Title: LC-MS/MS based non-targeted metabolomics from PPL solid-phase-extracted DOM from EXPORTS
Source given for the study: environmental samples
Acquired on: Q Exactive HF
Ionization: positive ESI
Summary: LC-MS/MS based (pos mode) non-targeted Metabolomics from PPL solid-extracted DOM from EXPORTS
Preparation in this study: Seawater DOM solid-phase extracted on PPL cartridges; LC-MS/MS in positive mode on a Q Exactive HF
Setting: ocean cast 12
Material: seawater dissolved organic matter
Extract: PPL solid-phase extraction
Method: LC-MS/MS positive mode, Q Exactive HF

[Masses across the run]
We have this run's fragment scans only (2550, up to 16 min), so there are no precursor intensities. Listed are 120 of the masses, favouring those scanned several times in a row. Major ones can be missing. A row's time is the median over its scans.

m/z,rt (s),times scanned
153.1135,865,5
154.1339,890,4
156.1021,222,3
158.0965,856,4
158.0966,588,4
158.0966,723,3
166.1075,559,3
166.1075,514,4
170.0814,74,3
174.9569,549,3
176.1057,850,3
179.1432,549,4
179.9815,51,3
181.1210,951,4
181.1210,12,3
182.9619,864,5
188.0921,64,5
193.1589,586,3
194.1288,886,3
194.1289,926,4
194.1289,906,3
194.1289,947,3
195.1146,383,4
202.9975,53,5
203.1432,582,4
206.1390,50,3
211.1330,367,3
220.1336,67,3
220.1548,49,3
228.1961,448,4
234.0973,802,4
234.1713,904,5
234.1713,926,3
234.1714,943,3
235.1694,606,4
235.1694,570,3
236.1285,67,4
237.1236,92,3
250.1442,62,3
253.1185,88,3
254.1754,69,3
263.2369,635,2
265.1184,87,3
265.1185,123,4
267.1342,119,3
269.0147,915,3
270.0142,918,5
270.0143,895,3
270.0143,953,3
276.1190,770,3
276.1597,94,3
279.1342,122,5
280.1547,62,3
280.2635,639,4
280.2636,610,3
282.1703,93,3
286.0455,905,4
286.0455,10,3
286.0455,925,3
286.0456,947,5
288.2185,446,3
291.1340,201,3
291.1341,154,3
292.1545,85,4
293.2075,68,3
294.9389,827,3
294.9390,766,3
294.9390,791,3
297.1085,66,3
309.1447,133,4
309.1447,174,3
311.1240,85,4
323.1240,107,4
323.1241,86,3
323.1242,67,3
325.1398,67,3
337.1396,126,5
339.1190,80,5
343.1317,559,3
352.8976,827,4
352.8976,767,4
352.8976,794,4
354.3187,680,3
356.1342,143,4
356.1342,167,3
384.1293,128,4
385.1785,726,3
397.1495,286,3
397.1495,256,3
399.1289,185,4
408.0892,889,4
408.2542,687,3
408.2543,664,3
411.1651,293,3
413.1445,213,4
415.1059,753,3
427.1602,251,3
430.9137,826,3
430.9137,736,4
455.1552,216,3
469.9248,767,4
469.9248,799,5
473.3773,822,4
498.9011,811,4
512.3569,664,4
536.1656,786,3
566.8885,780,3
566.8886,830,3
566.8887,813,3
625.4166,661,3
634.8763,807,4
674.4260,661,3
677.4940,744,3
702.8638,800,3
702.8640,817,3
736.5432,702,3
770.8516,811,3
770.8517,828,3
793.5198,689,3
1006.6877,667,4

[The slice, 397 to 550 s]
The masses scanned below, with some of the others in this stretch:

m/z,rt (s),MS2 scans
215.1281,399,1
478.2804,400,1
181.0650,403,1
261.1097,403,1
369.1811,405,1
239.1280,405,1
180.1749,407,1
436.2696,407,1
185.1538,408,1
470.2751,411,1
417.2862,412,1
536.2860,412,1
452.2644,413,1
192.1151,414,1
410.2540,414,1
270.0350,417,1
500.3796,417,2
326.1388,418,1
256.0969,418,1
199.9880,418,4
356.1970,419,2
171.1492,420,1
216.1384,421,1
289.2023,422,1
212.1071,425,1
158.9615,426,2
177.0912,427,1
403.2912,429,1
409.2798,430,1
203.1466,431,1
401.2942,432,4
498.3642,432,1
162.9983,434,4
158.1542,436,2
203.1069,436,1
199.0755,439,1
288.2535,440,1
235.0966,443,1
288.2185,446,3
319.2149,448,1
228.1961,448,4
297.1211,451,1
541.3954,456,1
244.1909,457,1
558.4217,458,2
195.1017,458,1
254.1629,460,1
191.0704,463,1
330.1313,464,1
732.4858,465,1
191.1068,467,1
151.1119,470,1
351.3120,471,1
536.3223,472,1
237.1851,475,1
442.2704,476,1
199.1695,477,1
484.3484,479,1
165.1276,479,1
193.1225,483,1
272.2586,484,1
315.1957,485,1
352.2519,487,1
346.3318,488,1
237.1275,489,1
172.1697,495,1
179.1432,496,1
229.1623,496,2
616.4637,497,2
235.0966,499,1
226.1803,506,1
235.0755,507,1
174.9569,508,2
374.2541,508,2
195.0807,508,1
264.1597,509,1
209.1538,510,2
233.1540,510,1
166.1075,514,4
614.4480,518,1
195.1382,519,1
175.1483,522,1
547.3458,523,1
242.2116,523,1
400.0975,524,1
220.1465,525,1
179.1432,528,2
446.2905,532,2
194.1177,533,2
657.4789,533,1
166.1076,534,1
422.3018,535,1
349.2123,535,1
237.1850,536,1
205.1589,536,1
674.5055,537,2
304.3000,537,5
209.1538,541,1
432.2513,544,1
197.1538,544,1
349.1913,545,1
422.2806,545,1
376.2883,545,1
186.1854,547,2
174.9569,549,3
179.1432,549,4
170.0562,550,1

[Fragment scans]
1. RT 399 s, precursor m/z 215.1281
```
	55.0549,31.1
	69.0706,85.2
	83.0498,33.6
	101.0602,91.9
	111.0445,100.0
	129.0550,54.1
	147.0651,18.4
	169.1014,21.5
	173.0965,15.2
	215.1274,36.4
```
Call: Mass differences fit C5H8 to 147.0651, C6H10O4 to 69.0706. C11H19O4+; most likely C11H18O4 as [M+H]+. No structure assigned. Confidence 0.80.
Candidates for C11H18O4 [M+H]+, with the chance of each: 1,7-dioxacyclotridecane-8,13-dione, O=C1CCCCC(=O)OCCCCCO1, p=7%; 3,3-dimethyl-1,5-dioxacycloundecane-6,11-dione, CC1(C)COC(=O)CCCCC(=O)OC1, p=4%; other, p=89%

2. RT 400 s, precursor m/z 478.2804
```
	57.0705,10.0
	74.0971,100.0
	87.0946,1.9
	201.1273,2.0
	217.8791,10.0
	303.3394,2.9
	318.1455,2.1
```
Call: Fragments with one fitting formula: 74.0971 C4H12N+, 57.0705 C4H9+. Tentative formulas, best first: C26H40NO7+ 0.42. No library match.

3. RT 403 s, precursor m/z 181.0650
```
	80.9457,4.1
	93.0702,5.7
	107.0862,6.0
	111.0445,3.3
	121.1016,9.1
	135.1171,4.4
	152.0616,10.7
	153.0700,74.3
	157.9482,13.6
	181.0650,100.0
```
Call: Mass differences fit CO to 153.0700. Ion formula probably C13H9O+. A better scan would help confirm this. Confidence 0.85.
Candidates, with the chance of each: Fluorenone, O=C1c2ccccc2-c2ccccc21 as [M+H]+, p=16%; 4-phenylbenzoic-acid, O=C(O)c1ccc(-c2ccccc2)cc1 as [M+H-H2O]+, p=3%; other, p=81%

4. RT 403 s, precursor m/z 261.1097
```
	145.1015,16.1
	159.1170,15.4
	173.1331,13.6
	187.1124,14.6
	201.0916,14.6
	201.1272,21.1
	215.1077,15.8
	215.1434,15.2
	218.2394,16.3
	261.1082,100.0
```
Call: Fragments with one fitting formula: 159.1170 C12H15+, 145.1015 C11H13+. No confident formula. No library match.

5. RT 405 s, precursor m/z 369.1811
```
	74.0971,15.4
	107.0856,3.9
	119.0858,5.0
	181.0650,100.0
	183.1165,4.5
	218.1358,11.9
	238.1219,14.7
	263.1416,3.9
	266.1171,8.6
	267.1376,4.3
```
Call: C21H25N2O4+; most likely C21H24N2O4 as [M+H]+. No structure assigned. Confidence 0.92.

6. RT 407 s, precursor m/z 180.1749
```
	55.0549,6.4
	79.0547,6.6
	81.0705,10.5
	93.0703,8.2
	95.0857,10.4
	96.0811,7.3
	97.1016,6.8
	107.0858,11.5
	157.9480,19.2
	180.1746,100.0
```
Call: Composition C12H22N+; not identified further. Confidence 1.00.

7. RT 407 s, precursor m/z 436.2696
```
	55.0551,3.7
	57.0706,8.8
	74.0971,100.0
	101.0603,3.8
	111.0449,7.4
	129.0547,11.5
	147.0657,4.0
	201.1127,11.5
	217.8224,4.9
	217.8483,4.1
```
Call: Ion formula probably C24H38NO6+. Confidence 0.61.

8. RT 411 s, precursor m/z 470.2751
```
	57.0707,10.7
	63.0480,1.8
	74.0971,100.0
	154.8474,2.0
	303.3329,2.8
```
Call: Ion formula probably C24H40NO8+. Another ion of the same compound would help confirm this. Confidence 0.79.

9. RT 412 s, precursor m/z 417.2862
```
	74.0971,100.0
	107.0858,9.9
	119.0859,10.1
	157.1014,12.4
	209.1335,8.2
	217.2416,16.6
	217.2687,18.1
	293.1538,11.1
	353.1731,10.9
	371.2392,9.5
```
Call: Fragments with one fitting formula: 157.1014 C12H13+, 119.0859 C9H11+, 107.0858 C8H11+, 74.0971 C4H12N+. Tentative formulas, best first: C23H37N4O3+ 0.13. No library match.

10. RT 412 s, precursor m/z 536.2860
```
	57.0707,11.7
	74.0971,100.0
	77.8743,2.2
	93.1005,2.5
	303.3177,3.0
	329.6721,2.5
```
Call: Ion formula probably C28H42NO9+. Confidence 0.52.

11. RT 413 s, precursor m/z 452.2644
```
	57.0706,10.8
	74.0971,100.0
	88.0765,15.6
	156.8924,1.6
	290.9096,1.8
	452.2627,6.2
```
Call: Ion formula probably C24H38NO7+. Confidence 0.83.

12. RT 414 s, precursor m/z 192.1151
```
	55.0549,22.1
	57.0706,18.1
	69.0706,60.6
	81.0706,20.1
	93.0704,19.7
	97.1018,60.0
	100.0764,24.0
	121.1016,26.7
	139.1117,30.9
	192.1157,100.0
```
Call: Fragments with one fitting formula: 139.1117 C9H15O+, 121.1016 C9H13+, 100.0764 C5H10NO+, 97.1018 C7H13+, 69.0706 C5H9+. No confident formula. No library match.

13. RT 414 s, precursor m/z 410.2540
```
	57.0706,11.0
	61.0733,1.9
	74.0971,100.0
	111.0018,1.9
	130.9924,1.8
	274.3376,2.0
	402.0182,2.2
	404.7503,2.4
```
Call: Composition C22H36NO6+; not identified further. Confidence 0.92.
Candidates for C22H35NO6 [M+H]+, with the chance of each: CCCN(C)C(=O)C(Cc1cc(OCC(C)C)c(O)c(OCC(C)C)c1)OC=O, p=11%; CCCCNC(=O)C1OC2OC3(CCCCC3)OC2C2OC3(CCCCC3)OC12, p=6%; other, p=83%

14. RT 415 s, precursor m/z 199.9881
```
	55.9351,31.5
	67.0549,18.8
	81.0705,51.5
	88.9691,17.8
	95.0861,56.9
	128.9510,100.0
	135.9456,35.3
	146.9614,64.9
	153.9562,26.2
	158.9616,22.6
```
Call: Probably not a sample metabolite as such: iron adduct ion, FeC5H8N2O3+. Confidence 0.97.

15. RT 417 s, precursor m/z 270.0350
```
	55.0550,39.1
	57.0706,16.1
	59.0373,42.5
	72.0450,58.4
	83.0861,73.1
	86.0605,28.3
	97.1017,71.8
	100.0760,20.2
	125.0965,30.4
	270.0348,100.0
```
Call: Fragments with one fitting formula: 72.0450 C3H6NO+, 57.0706 C4H9+. Tentative formulas, best first: C12H13ClNO2S+ 0.89. If right, neutral C12H12ClNO2S, [M+H]+. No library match.

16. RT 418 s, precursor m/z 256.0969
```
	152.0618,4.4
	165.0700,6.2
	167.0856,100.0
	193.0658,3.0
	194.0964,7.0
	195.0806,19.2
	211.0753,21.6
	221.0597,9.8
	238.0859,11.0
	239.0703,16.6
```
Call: Composition C15H14NO3+; not identified further. Confidence 1.00.

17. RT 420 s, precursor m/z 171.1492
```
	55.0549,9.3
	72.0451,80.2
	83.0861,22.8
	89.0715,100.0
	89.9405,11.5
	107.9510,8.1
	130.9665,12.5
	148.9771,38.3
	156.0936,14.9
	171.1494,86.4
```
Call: Tentatively 3-Cyclohexyl-1,1-dimethylurea, CN(C)C(=O)NC1CCCCC1 (C9H18N2O, [M+H]+). Confidence 0.55.
Candidates for C9H18N2O [M+H]+, with the chance of each: 3-Cyclohexyl-1,1-dimethylurea, CN(C)C(=O)NC1CCCCC1, p=55%; other, p=45%

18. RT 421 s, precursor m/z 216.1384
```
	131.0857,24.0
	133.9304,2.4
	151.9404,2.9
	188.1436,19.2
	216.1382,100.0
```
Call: Composition C14H18NO+; not identified further. Confidence 0.97.

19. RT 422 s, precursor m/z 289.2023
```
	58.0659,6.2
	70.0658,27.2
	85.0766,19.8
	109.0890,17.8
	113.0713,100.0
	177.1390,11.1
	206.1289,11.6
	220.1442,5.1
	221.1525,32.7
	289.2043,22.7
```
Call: Fragments with one fitting formula: 113.0713 C5H9N2O+, 85.0766 C4H9N2+, 70.0658 C4H8N+. Tentative formulas, best first: C16H25N4O+ 0.49. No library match.

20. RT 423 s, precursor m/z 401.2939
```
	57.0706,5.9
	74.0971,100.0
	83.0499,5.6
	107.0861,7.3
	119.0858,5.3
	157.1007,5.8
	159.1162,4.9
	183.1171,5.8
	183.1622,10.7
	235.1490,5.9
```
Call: Fragments with one fitting formula: 119.0858 C9H11+, 107.0861 C8H11+, 83.0499 C5H7O+, 74.0971 C4H12N+, 57.0706 C4H9+. No confident formula. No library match.

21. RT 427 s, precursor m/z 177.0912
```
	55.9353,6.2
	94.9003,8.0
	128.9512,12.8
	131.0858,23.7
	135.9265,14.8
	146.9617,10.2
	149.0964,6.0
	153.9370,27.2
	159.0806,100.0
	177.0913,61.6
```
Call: Mass differences fit H2O to 159.0806, CH2O2 to 131.0858. C11H13O2+; most likely C11H12O2 as [M+H]+. No structure assigned. Confidence 0.85.

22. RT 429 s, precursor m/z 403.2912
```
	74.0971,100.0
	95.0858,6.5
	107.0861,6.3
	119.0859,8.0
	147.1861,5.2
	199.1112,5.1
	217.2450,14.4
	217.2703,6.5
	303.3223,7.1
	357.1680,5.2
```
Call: Fragments with one fitting formula: 119.0859 C9H11+, 107.0861 C8H11+, 95.0858 C7H11+, 74.0971 C4H12N+. Tentative formulas, best first: C19H39N4O5+ 0.12. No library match.

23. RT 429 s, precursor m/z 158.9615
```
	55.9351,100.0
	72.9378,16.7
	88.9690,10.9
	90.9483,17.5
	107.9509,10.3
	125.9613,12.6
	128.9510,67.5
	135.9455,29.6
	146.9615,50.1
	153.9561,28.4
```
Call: Likely salt cluster ion. Confidence 0.80.

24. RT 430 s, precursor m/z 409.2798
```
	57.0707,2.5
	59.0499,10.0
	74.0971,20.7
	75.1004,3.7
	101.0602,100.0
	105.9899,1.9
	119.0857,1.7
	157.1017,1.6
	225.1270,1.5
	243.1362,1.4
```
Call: Ion formula probably C20H41O8+. Confidence 0.73.

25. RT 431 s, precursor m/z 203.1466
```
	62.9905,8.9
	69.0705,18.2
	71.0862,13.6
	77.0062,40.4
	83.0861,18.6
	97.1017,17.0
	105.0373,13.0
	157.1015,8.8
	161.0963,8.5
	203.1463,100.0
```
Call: Ion formula probably C11H23OS+. Confidence 0.85.
Candidates for C11H22OS [M+H]+, with the chance of each: CCCCCCCCCCC=S=O (in silico), p=17%; other, p=83%

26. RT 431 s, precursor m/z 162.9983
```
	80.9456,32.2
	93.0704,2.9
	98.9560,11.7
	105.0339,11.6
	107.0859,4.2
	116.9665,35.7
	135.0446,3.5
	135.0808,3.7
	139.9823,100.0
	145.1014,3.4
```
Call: Likely inorganic or metal-containing ion. A better scan would help confirm this. Confidence 0.78.

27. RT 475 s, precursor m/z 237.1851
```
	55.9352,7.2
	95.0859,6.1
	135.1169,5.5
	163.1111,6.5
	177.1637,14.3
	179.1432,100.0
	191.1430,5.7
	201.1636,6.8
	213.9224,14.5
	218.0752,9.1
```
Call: Mass differences fit C2H4O2 to 177.1637. C15H25O2+; most likely C15H24O2 as [M+H]+. No structure assigned. Confidence 0.85.

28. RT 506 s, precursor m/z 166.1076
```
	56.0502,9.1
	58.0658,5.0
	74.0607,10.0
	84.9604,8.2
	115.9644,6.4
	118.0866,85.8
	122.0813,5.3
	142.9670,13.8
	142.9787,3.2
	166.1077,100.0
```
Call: Composition C6H16NO4+; not identified further. Confidence 0.93.
Candidates for C6H15NO4 [M+H]+, with the chance of each: 2-hydroxy-N,N-bis(2-hydroxyethyl)ethanamine oxide, [O-][N+](CCO)(CCO)CCO, p=48%; other, p=52%

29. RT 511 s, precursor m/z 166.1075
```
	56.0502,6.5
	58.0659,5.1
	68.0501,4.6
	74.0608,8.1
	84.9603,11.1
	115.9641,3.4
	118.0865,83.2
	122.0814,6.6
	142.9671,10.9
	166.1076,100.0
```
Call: Composition C6H16NO4+; not identified further. Confidence 0.93.
Candidates for C6H15NO4 [M+H]+, with the chance of each: 2-hydroxy-N,N-bis(2-hydroxyethyl)ethanamine oxide, [O-][N+](CCO)(CCO)CCO, p=48%; other, p=52%

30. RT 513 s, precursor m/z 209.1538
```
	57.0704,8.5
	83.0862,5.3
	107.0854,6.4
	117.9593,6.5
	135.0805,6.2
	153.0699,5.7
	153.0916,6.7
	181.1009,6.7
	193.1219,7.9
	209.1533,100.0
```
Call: Composition C13H21O2+; not identified further. Confidence 0.95.

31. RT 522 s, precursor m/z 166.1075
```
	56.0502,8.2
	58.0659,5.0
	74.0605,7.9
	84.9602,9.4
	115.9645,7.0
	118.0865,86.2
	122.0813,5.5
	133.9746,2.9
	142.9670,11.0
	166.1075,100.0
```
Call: Composition C6H16NO4+; not identified further. Confidence 0.93.
Candidates for C6H15NO4 [M+H]+, with the chance of each: 2-hydroxy-N,N-bis(2-hydroxyethyl)ethanamine oxide, [O-][N+](CCO)(CCO)CCO, p=48%; other, p=52%

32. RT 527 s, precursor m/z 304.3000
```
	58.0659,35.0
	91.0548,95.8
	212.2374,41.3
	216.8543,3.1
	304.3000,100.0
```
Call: Benzododecinium, CCCCCCCCCCCC[N+](C)(C)Cc1ccccc1 or a close isomer (C21H38N, [M]+). Confidence 0.97. Likely class: Benzene and substituted derivatives.

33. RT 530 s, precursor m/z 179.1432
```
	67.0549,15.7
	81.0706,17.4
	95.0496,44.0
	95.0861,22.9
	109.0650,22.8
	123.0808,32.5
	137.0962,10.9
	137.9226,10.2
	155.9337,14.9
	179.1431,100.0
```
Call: Composition C12H19O+; not identified further. Confidence 1.00.

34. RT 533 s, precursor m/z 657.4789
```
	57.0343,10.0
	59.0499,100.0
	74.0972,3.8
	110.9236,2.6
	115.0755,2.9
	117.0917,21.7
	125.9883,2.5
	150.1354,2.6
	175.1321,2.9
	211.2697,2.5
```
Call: [M+H]+ of C33H68O12: PPG (11), CC(O)COC(C)COC(C)COC(C)COC(C)COC(C)COC(C)COC(C)COC(C)COC(C)COC(C)CO. Confidence 0.92. Likely class: Organooxygen compounds.
Candidates for C33H68O12 [M+H]+, with the chance of each: PPG (11), CC(O)COC(C)COC(C)COC(C)COC(C)COC(C)COC(C)COC(C)COC(C)COC(C)COC(C)CO, p=92%; other, p=8%

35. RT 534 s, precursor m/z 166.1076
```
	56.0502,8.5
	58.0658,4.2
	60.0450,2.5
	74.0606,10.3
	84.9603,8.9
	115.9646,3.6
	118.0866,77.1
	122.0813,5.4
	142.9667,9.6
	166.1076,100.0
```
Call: Composition C6H16NO4+; not identified further. Confidence 0.93.
Candidates for C6H15NO4 [M+H]+, with the chance of each: 2-hydroxy-N,N-bis(2-hydroxyethyl)ethanamine oxide, [O-][N+](CCO)(CCO)CCO, p=48%; other, p=52%

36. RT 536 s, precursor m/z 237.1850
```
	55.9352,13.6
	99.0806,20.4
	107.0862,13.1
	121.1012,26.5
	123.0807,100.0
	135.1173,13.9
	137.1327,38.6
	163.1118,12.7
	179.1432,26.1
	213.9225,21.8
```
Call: Composition C15H25O2+; not identified further. Confidence 1.00.

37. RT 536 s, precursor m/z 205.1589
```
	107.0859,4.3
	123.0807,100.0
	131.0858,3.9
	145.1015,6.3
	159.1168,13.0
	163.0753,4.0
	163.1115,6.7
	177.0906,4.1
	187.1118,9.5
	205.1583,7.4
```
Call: Composition C14H21O+; not identified further. Confidence 1.00.

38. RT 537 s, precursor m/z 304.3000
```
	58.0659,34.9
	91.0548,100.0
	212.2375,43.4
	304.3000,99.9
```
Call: Benzododecinium, CCCCCCCCCCCC[N+](C)(C)Cc1ccccc1 or a close isomer (C21H38N, [M]+). Confidence 0.97. Likely class: Benzene and substituted derivatives.

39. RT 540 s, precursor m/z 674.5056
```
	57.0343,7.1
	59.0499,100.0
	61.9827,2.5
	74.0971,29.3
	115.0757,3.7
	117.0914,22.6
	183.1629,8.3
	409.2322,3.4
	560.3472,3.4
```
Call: Appears at about the same time as scan 34, and together they fit one molecule, C33H68O12, as [M+H]+ there and [M+NH4]+ here. So this ion is probably C33H72NO12+.

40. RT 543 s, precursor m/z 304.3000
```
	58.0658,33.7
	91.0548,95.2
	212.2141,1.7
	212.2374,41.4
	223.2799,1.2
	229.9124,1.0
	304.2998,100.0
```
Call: Benzododecinium, CCCCCCCCCCCC[N+](C)(C)Cc1ccccc1 or a close isomer (C21H38N, [M]+). Confidence 0.97. Likely class: Benzene and substituted derivatives.

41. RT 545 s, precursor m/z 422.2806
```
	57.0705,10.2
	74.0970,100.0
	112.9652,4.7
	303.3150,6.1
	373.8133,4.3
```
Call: C26H36N3O2+; most likely C26H35N3O2 as [M+H]+. No structure assigned. Confidence 0.72.

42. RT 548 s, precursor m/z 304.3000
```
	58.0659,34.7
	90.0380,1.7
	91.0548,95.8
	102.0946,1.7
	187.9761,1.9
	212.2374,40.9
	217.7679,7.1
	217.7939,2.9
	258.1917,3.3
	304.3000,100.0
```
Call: Composition C21H38N+; not identified further. Confidence 1.00. Likely class: Benzene and substituted derivatives.

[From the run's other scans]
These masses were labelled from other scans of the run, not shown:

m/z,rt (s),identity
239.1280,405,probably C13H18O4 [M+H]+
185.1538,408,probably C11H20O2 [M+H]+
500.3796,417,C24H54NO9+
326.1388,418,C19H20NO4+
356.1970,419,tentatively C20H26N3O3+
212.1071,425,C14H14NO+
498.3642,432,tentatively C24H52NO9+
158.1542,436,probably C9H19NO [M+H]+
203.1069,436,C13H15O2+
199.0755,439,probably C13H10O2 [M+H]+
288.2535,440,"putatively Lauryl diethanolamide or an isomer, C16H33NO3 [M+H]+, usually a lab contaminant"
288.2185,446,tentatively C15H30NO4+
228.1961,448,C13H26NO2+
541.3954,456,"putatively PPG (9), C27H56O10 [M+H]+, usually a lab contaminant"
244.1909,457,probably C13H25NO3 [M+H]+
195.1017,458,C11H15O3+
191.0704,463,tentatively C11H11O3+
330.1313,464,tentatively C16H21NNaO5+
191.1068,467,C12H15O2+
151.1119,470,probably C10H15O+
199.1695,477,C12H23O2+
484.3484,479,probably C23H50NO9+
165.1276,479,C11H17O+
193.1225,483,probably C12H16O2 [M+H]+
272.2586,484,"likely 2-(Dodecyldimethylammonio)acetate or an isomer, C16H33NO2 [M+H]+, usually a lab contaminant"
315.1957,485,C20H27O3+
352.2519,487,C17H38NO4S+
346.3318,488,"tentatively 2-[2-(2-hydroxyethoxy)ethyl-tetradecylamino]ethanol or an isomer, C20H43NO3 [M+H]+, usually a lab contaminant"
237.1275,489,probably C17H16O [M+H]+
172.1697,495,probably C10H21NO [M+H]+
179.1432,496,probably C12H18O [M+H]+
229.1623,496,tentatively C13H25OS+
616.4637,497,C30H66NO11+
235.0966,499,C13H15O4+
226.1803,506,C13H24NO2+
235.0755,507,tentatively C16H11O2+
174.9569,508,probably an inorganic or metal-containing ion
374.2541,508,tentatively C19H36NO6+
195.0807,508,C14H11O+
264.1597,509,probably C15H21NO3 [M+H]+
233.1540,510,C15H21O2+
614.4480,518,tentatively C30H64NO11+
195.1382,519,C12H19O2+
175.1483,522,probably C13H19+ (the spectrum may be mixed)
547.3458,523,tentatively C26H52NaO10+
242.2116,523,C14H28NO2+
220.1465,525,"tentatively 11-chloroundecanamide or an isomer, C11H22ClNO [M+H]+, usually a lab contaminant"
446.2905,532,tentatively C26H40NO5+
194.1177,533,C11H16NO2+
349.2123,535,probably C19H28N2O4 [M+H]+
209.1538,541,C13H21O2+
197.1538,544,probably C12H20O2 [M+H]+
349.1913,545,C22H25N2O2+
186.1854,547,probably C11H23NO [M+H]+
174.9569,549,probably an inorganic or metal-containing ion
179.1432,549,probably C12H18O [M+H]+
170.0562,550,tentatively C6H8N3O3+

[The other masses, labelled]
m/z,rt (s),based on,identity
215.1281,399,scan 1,probably C11H18O4 [M+H]+
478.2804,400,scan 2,unknown
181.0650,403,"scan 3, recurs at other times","tentatively C13H9O+ (perhaps background, or a peak's tail)"
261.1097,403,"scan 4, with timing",probably [M+Na]+ of the molecule that gives 239.1280 (C13H18O4)
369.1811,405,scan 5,probably C21H24N2O4 [M+H]+
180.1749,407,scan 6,C12H22N+
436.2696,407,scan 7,tentatively C24H38NO6+
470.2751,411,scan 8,tentatively C24H40NO8+
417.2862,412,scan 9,unknown
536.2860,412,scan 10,tentatively C28H42NO9+
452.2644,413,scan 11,tentatively C24H38NO7+
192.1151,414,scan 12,unknown
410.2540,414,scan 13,C22H36NO6+
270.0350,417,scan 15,unknown
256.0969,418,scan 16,C15H14NO3+
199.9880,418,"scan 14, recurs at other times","probably an iron adduct ion (perhaps background, or a peak's tail)"
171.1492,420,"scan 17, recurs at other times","tentatively 3-Cyclohexyl-1,1-dimethylurea, C9H18N2O [M+H]+ (perhaps background, or a peak's tail)"
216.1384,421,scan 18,C14H18NO+
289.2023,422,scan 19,unknown
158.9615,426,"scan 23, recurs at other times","probably a salt cluster ion (perhaps background, or a peak's tail)"
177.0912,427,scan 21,probably C11H12O2 [M+H]+
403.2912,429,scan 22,unknown
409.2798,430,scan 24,tentatively C20H41O8+
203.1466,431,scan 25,tentatively C11H23OS+
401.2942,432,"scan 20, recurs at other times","unknown (perhaps background, or a peak's tail)"
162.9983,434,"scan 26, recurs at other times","probably an inorganic or metal-containing ion (perhaps background, or a peak's tail)"
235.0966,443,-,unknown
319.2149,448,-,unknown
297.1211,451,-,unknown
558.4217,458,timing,"probably [M+NH4]+ of the molecule that gives 541.3954 (putatively PPG (9)), usually a lab contaminant"
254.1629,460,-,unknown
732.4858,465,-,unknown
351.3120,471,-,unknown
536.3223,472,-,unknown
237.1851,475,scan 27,probably C15H24O2 [M+H]+
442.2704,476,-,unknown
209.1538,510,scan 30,C13H21O2+
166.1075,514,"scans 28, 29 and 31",C6H16NO4+
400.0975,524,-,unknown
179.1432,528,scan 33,C12H19O+
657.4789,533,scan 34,"PPG (11), C33H68O12 [M+H]+, usually a lab contaminant"
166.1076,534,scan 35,C6H16NO4+
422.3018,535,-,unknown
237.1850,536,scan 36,C15H25O2+
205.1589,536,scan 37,C14H21O+
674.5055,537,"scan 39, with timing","probably [M+NH4]+ of the molecule that gives 657.4789 (PPG (11)), usually a lab contaminant"
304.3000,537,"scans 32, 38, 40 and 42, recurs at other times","Benzododecinium or an isomer, C21H38N [M]+, usually a lab contaminant (perhaps background, or a peak's tail)"
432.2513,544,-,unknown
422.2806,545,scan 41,probably C26H35N3O2 [M+H]+
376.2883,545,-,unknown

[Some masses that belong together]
- At 405 s, 2 masses probably come from one molecule, C13H18O4: 239.1280 [M+H]+ and 261.1097 [M+Na]+.
- At 456 s, 2 masses probably come from one molecule, putatively PPG (9) (C27H56O10), usually a lab contaminant: 541.3954 [M+H]+ and 558.4217 [M+NH4]+.
- At 533 s, 2 masses probably come from one molecule, PPG (11) (C33H68O12), usually a lab contaminant: 657.4789 [M+H]+ and 674.5055 [M+NH4]+.